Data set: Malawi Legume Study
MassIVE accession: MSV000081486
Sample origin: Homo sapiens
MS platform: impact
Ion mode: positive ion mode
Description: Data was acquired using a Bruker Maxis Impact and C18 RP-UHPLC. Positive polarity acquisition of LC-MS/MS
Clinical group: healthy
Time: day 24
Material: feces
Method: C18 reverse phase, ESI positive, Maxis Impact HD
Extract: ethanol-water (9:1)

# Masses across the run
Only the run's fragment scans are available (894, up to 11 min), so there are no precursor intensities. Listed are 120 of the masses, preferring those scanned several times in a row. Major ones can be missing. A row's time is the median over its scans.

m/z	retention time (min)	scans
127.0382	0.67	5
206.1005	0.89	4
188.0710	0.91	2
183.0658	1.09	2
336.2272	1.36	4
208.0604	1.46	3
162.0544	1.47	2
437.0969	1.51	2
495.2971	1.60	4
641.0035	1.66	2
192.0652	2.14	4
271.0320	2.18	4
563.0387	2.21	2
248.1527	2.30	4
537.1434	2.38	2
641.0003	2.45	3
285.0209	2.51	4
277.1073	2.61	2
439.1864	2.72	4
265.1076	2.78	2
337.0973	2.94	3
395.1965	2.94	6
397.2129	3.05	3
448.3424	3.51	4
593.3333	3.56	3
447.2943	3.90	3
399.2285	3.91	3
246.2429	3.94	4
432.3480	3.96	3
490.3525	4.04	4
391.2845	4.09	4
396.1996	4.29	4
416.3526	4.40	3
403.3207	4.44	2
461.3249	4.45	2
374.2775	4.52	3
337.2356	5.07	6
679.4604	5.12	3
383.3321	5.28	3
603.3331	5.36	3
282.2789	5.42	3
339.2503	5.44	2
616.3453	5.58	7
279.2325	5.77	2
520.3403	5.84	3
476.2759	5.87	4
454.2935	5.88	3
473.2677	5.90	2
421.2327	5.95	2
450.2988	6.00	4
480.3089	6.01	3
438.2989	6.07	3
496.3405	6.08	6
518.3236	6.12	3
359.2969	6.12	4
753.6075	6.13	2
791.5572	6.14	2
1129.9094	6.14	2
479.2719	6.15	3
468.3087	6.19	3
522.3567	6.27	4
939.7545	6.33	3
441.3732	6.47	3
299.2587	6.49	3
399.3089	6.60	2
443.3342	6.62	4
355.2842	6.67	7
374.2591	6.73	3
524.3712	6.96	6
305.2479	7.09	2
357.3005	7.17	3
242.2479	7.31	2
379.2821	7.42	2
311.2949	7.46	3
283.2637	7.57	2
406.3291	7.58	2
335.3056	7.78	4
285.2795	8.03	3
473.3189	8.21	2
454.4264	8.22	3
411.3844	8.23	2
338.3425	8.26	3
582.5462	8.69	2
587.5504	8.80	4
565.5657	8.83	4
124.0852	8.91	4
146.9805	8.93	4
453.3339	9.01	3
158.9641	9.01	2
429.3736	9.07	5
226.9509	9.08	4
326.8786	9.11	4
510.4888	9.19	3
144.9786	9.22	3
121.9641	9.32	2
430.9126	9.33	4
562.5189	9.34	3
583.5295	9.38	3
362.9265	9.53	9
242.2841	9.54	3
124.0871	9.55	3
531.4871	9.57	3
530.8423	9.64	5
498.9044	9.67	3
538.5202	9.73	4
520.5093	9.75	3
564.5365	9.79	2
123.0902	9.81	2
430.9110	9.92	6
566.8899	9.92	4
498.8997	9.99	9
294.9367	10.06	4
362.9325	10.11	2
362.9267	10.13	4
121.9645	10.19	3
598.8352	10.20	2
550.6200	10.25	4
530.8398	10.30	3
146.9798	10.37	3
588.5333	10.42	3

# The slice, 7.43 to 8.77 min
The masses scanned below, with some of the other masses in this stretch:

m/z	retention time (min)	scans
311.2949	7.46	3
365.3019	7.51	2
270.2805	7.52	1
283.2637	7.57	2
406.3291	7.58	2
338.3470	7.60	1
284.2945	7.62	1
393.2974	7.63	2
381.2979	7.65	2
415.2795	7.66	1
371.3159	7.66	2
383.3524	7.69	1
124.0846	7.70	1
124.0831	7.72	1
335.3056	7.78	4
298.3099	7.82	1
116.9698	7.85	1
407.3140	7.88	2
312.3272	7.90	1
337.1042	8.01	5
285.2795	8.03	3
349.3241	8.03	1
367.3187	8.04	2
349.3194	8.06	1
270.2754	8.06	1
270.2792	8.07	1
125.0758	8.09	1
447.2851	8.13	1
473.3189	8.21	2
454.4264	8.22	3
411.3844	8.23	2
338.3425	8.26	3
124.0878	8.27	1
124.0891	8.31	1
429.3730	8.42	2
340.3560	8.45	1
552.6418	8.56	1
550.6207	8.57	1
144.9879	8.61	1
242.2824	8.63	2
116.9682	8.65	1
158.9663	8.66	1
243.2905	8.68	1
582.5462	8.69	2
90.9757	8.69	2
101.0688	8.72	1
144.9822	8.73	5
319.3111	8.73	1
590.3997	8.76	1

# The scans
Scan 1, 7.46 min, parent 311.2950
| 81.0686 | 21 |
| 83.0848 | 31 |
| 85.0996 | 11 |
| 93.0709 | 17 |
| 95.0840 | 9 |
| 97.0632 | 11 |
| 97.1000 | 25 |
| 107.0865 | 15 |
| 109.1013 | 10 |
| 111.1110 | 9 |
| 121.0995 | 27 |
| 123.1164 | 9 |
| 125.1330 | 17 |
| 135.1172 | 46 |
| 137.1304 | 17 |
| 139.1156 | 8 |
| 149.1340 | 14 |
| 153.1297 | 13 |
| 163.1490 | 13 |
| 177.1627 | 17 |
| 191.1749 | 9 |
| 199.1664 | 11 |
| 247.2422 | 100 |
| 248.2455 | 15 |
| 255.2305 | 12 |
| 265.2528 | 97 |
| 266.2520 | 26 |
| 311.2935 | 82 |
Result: C20H39O2+; most likely C20H38O2 as [M+H]+. No structure assigned. Class: Fatty Acyls.
Assigned peaks:
311.2935: C20H39O2+ (precursor)
265.2528: C18H33O+ (C2H6O lost)
255.2305: C16H31O2+ (C4H8 lost)
247.2422: C18H31+
163.1490: C12H19+
135.1172: C10H15+
125.1330: C9H17+ (C11H22O2 lost)
123.1164: C9H15+ (C11H24O2 lost)
109.1013: C8H13+
107.0865: C8H11+
97.1000: C7H13+
93.0709: C7H9+
83.0848: C6H11+

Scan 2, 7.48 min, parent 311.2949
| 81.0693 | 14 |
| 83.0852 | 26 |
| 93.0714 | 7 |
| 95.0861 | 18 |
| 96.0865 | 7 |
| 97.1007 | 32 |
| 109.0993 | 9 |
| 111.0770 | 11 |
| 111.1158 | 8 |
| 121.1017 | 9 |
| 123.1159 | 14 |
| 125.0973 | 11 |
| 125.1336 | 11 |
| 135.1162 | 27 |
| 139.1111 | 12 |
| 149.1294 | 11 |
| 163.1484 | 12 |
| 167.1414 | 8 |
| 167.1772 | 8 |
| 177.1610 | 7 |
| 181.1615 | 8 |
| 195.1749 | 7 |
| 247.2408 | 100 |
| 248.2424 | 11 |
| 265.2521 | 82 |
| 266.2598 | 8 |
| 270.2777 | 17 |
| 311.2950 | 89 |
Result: C20H39O2+; most likely C20H38O2 as [M+H]+. No structure assigned. Class: Fatty Acyls.
Assigned peaks:
311.2950: C20H39O2+ (precursor)
265.2521: C18H33O+ (C2H6O lost)
247.2408: C18H31+
195.1749: C13H23O+ (C7H16O lost)
163.1484: C12H19+
139.1111: C9H15O+ (C11H24O lost)
135.1162: C10H15+
125.1336: C9H17+ (C11H22O2 lost)
125.0973: C8H13O+ (C12H26O lost)
123.1159: C9H15+ (C11H24O2 lost)
121.1017: C9H13+
111.1158: C8H15+
97.1007: C7H13+
95.0861: C7H11+
83.0852: C6H11+
81.0693: C6H9+

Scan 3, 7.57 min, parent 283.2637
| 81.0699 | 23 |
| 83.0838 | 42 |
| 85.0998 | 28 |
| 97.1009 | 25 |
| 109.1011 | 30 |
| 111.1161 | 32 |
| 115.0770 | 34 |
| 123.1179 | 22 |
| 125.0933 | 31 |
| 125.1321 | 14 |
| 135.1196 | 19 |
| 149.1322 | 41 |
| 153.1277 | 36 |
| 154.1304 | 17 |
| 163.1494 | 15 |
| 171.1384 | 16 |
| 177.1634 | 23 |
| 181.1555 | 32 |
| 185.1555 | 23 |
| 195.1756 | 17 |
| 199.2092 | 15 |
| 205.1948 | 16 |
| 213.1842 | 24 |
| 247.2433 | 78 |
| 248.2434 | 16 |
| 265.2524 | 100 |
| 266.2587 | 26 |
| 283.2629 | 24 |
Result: Ion formula C18H35O2+; adduct and structure open.
Assigned peaks:
283.2629: C18H35O2+ (precursor)
265.2524: C18H33O+ (H2O lost)
247.2433: C18H31+ (2 H2O lost)
213.1842: C13H25O2+ (C5H10 lost)
205.1948: C15H25+
195.1756: C13H23O+ (C5H12O lost)
171.1384: C10H19O2+ (C8H16 lost)
153.1277: C10H17O+ (C8H18O lost)
149.1322: C11H17+
125.1321: C9H17+ (C9H18O2 lost)
123.1179: C9H15+ (C9H20O2 lost)
111.1161: C8H15+ (C10H20O2 lost)
109.1011: C8H13+ (C10H22O2 lost)
97.1009: C7H13+ (C11H22O2 lost)
81.0699: C6H9+

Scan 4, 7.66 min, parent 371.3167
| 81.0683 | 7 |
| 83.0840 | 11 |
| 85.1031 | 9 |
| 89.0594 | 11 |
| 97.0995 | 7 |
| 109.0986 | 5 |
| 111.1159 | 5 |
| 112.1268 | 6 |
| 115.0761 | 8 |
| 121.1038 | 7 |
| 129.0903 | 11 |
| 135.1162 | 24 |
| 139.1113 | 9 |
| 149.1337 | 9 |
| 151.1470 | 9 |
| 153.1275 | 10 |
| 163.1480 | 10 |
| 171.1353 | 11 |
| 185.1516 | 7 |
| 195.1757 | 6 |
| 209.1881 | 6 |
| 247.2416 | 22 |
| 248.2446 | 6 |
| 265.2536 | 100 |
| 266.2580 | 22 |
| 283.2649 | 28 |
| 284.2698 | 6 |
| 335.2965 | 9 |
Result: C22H43O4+; most likely C22H42O4 as [M+H]+. No structure assigned.
Assigned peaks:
335.2965: C22H39O2+ (2 H2O lost)
283.2649: C18H35O2+ (C4H8O2 lost)
265.2536: C18H33O+ (C4H10O3 lost)
195.1757: C13H23O+ (C9H20O3 lost)
163.1480: C12H19+
153.1275: C10H17O+
151.1470: C11H19+
149.1337: C11H17+
139.1113: C9H15O+
135.1162: C10H15+
129.0903: C7H13O2+
115.0761: C6H11O2+
111.1159: C8H15+
Structure candidates for C22H42O4 [M+H]+, most likely first:
12-butanoyloxyoctadecanoic acid, CCCCCCC(CCCCCCCCCCC(=O)O)OC(=O)CCC: 0.09
9-butanoyloxyoctadecanoic acid, CCCCCCCCCC(CCCCCCCC(=O)O)OC(=O)CCC: 0.06
none of these: 0.85

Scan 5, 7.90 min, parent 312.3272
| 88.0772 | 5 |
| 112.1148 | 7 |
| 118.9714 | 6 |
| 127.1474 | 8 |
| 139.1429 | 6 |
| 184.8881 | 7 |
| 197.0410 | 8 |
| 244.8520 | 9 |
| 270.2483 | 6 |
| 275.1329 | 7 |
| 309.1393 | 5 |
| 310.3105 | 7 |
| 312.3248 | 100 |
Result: Ion formula C20H42NO+; adduct and structure open. This scan alone may not settle the call.

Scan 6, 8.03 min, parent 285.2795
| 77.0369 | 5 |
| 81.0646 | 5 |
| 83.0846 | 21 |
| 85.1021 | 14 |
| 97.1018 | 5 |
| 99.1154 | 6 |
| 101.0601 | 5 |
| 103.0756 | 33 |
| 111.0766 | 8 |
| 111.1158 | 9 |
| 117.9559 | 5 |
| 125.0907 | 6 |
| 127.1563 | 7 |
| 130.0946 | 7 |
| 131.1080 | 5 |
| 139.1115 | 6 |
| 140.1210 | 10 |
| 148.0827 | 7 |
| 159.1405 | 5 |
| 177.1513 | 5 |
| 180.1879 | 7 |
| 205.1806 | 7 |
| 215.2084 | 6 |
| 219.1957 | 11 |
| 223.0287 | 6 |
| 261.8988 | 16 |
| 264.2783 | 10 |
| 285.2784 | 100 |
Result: Best ion formula, uncertain: C18H37O2+.

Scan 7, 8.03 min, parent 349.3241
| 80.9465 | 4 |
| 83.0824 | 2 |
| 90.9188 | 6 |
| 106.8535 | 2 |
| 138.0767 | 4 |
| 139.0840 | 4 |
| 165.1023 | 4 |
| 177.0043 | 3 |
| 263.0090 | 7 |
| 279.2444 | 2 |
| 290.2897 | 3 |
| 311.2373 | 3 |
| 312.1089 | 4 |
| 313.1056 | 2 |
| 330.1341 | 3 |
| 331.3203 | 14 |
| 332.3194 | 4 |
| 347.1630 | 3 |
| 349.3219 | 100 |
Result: Best ion formula, uncertain: C22H41N2O+. This scan alone may not settle the call.

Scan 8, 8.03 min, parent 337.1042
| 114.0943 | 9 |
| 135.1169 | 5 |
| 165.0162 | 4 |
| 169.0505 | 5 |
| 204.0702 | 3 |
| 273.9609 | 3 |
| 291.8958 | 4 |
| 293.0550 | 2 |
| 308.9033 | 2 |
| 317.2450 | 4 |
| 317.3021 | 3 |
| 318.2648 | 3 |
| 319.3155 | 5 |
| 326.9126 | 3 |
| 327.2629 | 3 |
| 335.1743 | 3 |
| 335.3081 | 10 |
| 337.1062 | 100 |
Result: Best ion formula, uncertain: C18H18NaO5+. This scan alone may not settle the call.

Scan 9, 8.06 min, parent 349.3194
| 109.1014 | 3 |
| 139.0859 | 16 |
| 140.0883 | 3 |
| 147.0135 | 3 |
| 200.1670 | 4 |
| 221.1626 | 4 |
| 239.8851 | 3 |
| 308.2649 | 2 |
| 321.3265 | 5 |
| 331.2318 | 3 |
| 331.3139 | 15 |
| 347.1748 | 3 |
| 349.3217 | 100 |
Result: Best ion formula, uncertain: C22H41N2O+. This scan alone may not settle the call.

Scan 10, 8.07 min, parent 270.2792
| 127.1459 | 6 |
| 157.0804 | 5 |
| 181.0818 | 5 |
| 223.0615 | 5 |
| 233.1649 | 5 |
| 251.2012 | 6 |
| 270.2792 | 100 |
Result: Best ion formula, uncertain: C17H36NO+.

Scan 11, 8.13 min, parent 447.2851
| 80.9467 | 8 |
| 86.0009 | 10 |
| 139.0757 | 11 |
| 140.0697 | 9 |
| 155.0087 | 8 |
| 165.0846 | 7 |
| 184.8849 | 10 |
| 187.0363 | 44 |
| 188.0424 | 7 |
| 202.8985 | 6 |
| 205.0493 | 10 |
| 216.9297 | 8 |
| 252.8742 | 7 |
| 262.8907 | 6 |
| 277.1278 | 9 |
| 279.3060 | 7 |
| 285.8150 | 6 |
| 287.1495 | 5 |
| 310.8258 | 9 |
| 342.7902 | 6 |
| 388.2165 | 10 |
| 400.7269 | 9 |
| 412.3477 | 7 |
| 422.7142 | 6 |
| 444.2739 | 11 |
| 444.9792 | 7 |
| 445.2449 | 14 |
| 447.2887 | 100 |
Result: Best ion formula, uncertain: C28H40NaO3+. This scan alone may not settle the call.

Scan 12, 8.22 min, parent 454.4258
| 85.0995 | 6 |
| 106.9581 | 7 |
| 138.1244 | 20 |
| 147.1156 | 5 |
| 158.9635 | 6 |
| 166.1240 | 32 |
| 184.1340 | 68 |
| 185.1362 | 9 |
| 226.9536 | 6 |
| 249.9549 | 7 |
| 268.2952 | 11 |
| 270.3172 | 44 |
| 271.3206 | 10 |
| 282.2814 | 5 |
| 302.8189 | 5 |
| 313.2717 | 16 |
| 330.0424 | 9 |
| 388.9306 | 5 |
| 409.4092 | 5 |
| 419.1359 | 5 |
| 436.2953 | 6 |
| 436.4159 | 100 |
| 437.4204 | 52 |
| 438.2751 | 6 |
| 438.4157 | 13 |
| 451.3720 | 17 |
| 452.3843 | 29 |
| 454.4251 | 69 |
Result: Ion formula C28H56NO3+; adduct and structure open. This scan alone may not settle the call.
Assigned peaks:
454.4251: C28H56NO3+ (precursor)
436.4159: C28H54NO2+ (H2O lost)
313.2717: C19H37O3+ (C9H19N lost)
282.2814: C18H36NO+ (C10H20O2 lost)
270.3172: C18H40N+ (C10H16O3 lost)
184.1340: C10H18NO2+
166.1240: C10H16NO+

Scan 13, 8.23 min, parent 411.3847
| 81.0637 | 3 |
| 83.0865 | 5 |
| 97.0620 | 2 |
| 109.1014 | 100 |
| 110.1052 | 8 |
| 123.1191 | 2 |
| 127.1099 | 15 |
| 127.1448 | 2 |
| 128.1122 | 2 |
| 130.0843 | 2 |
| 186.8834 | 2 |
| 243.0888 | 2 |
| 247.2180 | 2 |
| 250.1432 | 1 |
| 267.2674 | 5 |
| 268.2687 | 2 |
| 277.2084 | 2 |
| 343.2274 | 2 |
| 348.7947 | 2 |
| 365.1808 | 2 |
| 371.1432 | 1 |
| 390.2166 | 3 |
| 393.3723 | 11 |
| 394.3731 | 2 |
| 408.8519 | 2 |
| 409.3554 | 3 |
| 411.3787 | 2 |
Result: Ion formula C26H51O3+; adduct and structure open. This scan alone may not settle the call.
Assigned peaks:
411.3787: C26H51O3+ (precursor)
393.3723: C26H49O2+ (H2O lost)
267.2674: C18H35O+ (C8H16O2 lost)
109.1014: C8H13+
83.0865: C6H11+

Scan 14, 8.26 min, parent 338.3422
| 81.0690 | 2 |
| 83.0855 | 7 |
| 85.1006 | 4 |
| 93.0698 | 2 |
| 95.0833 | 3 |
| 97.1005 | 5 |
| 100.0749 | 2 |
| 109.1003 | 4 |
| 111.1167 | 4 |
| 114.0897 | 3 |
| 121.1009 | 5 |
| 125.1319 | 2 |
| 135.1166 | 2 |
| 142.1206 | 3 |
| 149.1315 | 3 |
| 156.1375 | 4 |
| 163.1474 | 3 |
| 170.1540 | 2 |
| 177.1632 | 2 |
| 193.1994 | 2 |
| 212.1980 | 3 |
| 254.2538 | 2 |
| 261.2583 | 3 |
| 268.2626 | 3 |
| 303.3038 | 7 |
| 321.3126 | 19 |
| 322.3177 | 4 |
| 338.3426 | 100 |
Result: Ion formula C22H44NO+; adduct and structure open. Class: Fatty Acyls.
Assigned peaks:
338.3426: C22H44NO+ (precursor)
303.3038: C22H39+ (H2O + NH3 lost)
268.2626: C17H34NO+ (C5H10 lost)
261.2583: C19H33+
177.1632: C13H21+
170.1540: C10H20NO+ (C12H24 lost)
163.1474: C12H19+
156.1375: C9H18NO+ (C13H26 lost)
149.1315: C11H17+
135.1166: C10H15+
125.1319: C9H17+
121.1009: C9H13+
111.1167: C8H15+
109.1003: C8H13+
100.0749: C5H10NO+
97.1005: C7H13+
93.0698: C7H9+
85.1006: C6H13+
83.0855: C6H11+
81.0690: C6H9+

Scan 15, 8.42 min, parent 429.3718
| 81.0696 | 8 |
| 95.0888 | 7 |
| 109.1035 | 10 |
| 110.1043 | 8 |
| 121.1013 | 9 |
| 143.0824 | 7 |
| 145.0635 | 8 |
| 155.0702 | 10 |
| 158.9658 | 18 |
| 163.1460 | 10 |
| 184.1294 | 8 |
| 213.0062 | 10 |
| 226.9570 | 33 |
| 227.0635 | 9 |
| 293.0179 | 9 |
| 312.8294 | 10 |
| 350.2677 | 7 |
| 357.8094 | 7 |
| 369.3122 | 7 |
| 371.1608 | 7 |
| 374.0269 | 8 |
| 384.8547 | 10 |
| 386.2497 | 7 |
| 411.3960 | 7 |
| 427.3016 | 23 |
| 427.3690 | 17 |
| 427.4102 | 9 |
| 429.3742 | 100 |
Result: Best ion formula, uncertain: C29H49O2+. This scan alone may not settle the call. Some main peaks are unassigned, so the spectrum may be mixed.

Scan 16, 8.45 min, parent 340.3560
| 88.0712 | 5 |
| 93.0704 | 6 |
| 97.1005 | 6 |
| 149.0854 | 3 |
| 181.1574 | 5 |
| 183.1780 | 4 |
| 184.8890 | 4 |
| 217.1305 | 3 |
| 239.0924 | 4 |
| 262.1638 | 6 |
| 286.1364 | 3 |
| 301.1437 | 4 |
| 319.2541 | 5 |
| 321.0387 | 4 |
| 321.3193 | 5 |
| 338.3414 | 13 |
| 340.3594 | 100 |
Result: Best ion formula, uncertain: C22H46NO+. This scan alone may not settle the call.

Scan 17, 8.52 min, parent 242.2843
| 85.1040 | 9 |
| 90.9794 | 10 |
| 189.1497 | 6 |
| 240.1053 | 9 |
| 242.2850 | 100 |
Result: Ion formula C16H36N+; adduct and structure open.

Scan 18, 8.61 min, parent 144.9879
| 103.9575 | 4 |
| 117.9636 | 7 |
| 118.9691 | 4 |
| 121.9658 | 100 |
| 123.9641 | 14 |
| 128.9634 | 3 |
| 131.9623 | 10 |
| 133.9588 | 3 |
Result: Likely inorganic or metal-containing ion.

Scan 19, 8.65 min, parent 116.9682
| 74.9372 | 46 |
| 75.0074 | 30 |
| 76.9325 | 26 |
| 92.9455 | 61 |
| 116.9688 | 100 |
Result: Likely inorganic or metal-containing ion.

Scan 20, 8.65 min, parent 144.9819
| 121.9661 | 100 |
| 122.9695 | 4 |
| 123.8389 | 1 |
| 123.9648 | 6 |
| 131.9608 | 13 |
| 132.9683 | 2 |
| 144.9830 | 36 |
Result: Likely inorganic or metal-containing ion.

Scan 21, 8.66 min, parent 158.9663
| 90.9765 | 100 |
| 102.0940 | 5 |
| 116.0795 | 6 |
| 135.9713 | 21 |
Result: Likely salt cluster ion.

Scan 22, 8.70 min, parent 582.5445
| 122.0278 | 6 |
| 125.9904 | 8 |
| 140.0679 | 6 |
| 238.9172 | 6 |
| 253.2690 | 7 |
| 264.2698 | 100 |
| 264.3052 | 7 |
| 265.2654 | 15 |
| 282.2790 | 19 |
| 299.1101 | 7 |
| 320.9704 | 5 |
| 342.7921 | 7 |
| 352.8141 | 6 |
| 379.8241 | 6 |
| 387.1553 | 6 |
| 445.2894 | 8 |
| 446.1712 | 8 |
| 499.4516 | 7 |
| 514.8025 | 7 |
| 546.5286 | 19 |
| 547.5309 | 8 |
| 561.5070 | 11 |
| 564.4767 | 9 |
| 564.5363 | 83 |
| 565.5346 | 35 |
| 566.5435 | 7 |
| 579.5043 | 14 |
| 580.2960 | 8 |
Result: Probably Cer 36:1;O3, C36H71NO4, as [M+H]+.
Assigned peaks:
564.5363: C36H70NO3+ (H2O lost)
546.5286: C36H68NO2+ (2 H2O lost)
282.2790: C18H36NO+
264.2698: C18H34N+

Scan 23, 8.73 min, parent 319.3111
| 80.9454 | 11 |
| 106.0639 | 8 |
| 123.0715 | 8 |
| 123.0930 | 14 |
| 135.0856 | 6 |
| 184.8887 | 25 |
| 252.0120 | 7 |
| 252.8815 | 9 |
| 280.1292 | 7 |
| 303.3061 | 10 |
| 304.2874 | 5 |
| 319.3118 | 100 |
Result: Best ion formula, uncertain: C21H39N2+. This scan alone may not settle the call.

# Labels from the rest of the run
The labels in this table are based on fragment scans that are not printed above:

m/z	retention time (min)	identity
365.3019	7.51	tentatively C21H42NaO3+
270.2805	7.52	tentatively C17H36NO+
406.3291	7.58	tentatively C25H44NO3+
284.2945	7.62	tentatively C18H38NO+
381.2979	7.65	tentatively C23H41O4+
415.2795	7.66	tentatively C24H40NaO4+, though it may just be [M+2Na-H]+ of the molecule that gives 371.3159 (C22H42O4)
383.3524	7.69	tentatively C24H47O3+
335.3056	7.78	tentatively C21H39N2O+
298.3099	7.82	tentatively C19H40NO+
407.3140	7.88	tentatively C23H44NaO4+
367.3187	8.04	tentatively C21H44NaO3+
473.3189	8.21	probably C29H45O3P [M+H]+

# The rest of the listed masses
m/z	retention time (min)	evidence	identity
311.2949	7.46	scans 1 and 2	probably C20H38O2 [M+H]+
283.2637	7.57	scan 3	C18H35O2+
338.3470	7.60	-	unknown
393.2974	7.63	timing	probably [M+Na]+ of the molecule that gives 371.3159 (C22H42O4)
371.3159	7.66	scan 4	probably C22H42O4 [M+H]+
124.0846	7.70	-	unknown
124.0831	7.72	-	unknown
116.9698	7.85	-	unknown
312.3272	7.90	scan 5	probably C20H42NO+
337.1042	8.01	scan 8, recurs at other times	tentatively C18H18NaO5+ (perhaps background, or a peak's tail)
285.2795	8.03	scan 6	tentatively C18H37O2+
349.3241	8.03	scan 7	tentatively C22H41N2O+
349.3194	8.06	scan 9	tentatively C22H41N2O+
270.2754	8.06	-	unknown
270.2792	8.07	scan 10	tentatively C17H36NO+
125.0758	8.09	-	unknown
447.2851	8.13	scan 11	tentatively C28H40NaO3+
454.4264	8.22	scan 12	probably C28H56NO3+
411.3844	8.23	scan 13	probably C26H51O3+
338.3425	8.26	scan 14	C22H44NO+
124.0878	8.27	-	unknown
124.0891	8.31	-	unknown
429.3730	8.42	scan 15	tentatively C29H49O2+ (the spectrum may be mixed)
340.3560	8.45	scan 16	tentatively C22H46NO+
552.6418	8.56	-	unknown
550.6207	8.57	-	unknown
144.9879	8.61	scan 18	probably an inorganic or metal-containing ion
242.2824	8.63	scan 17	probably C16H36N+
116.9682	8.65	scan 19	probably an inorganic or metal-containing ion
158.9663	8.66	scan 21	probably a salt cluster ion
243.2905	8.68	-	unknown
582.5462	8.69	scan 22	likely Cer 36:1;O3, C36H71NO4 [M+H]+
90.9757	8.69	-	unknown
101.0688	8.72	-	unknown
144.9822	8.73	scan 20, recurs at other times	probably an inorganic or metal-containing ion (perhaps background, or a peak's tail)
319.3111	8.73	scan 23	tentatively C21H39N2+
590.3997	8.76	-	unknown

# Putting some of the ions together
- At 7.66 min, 2 masses probably come from one molecule, C22H42O4: 371.3159 [M+H]+ and 393.2974 [M+Na]+.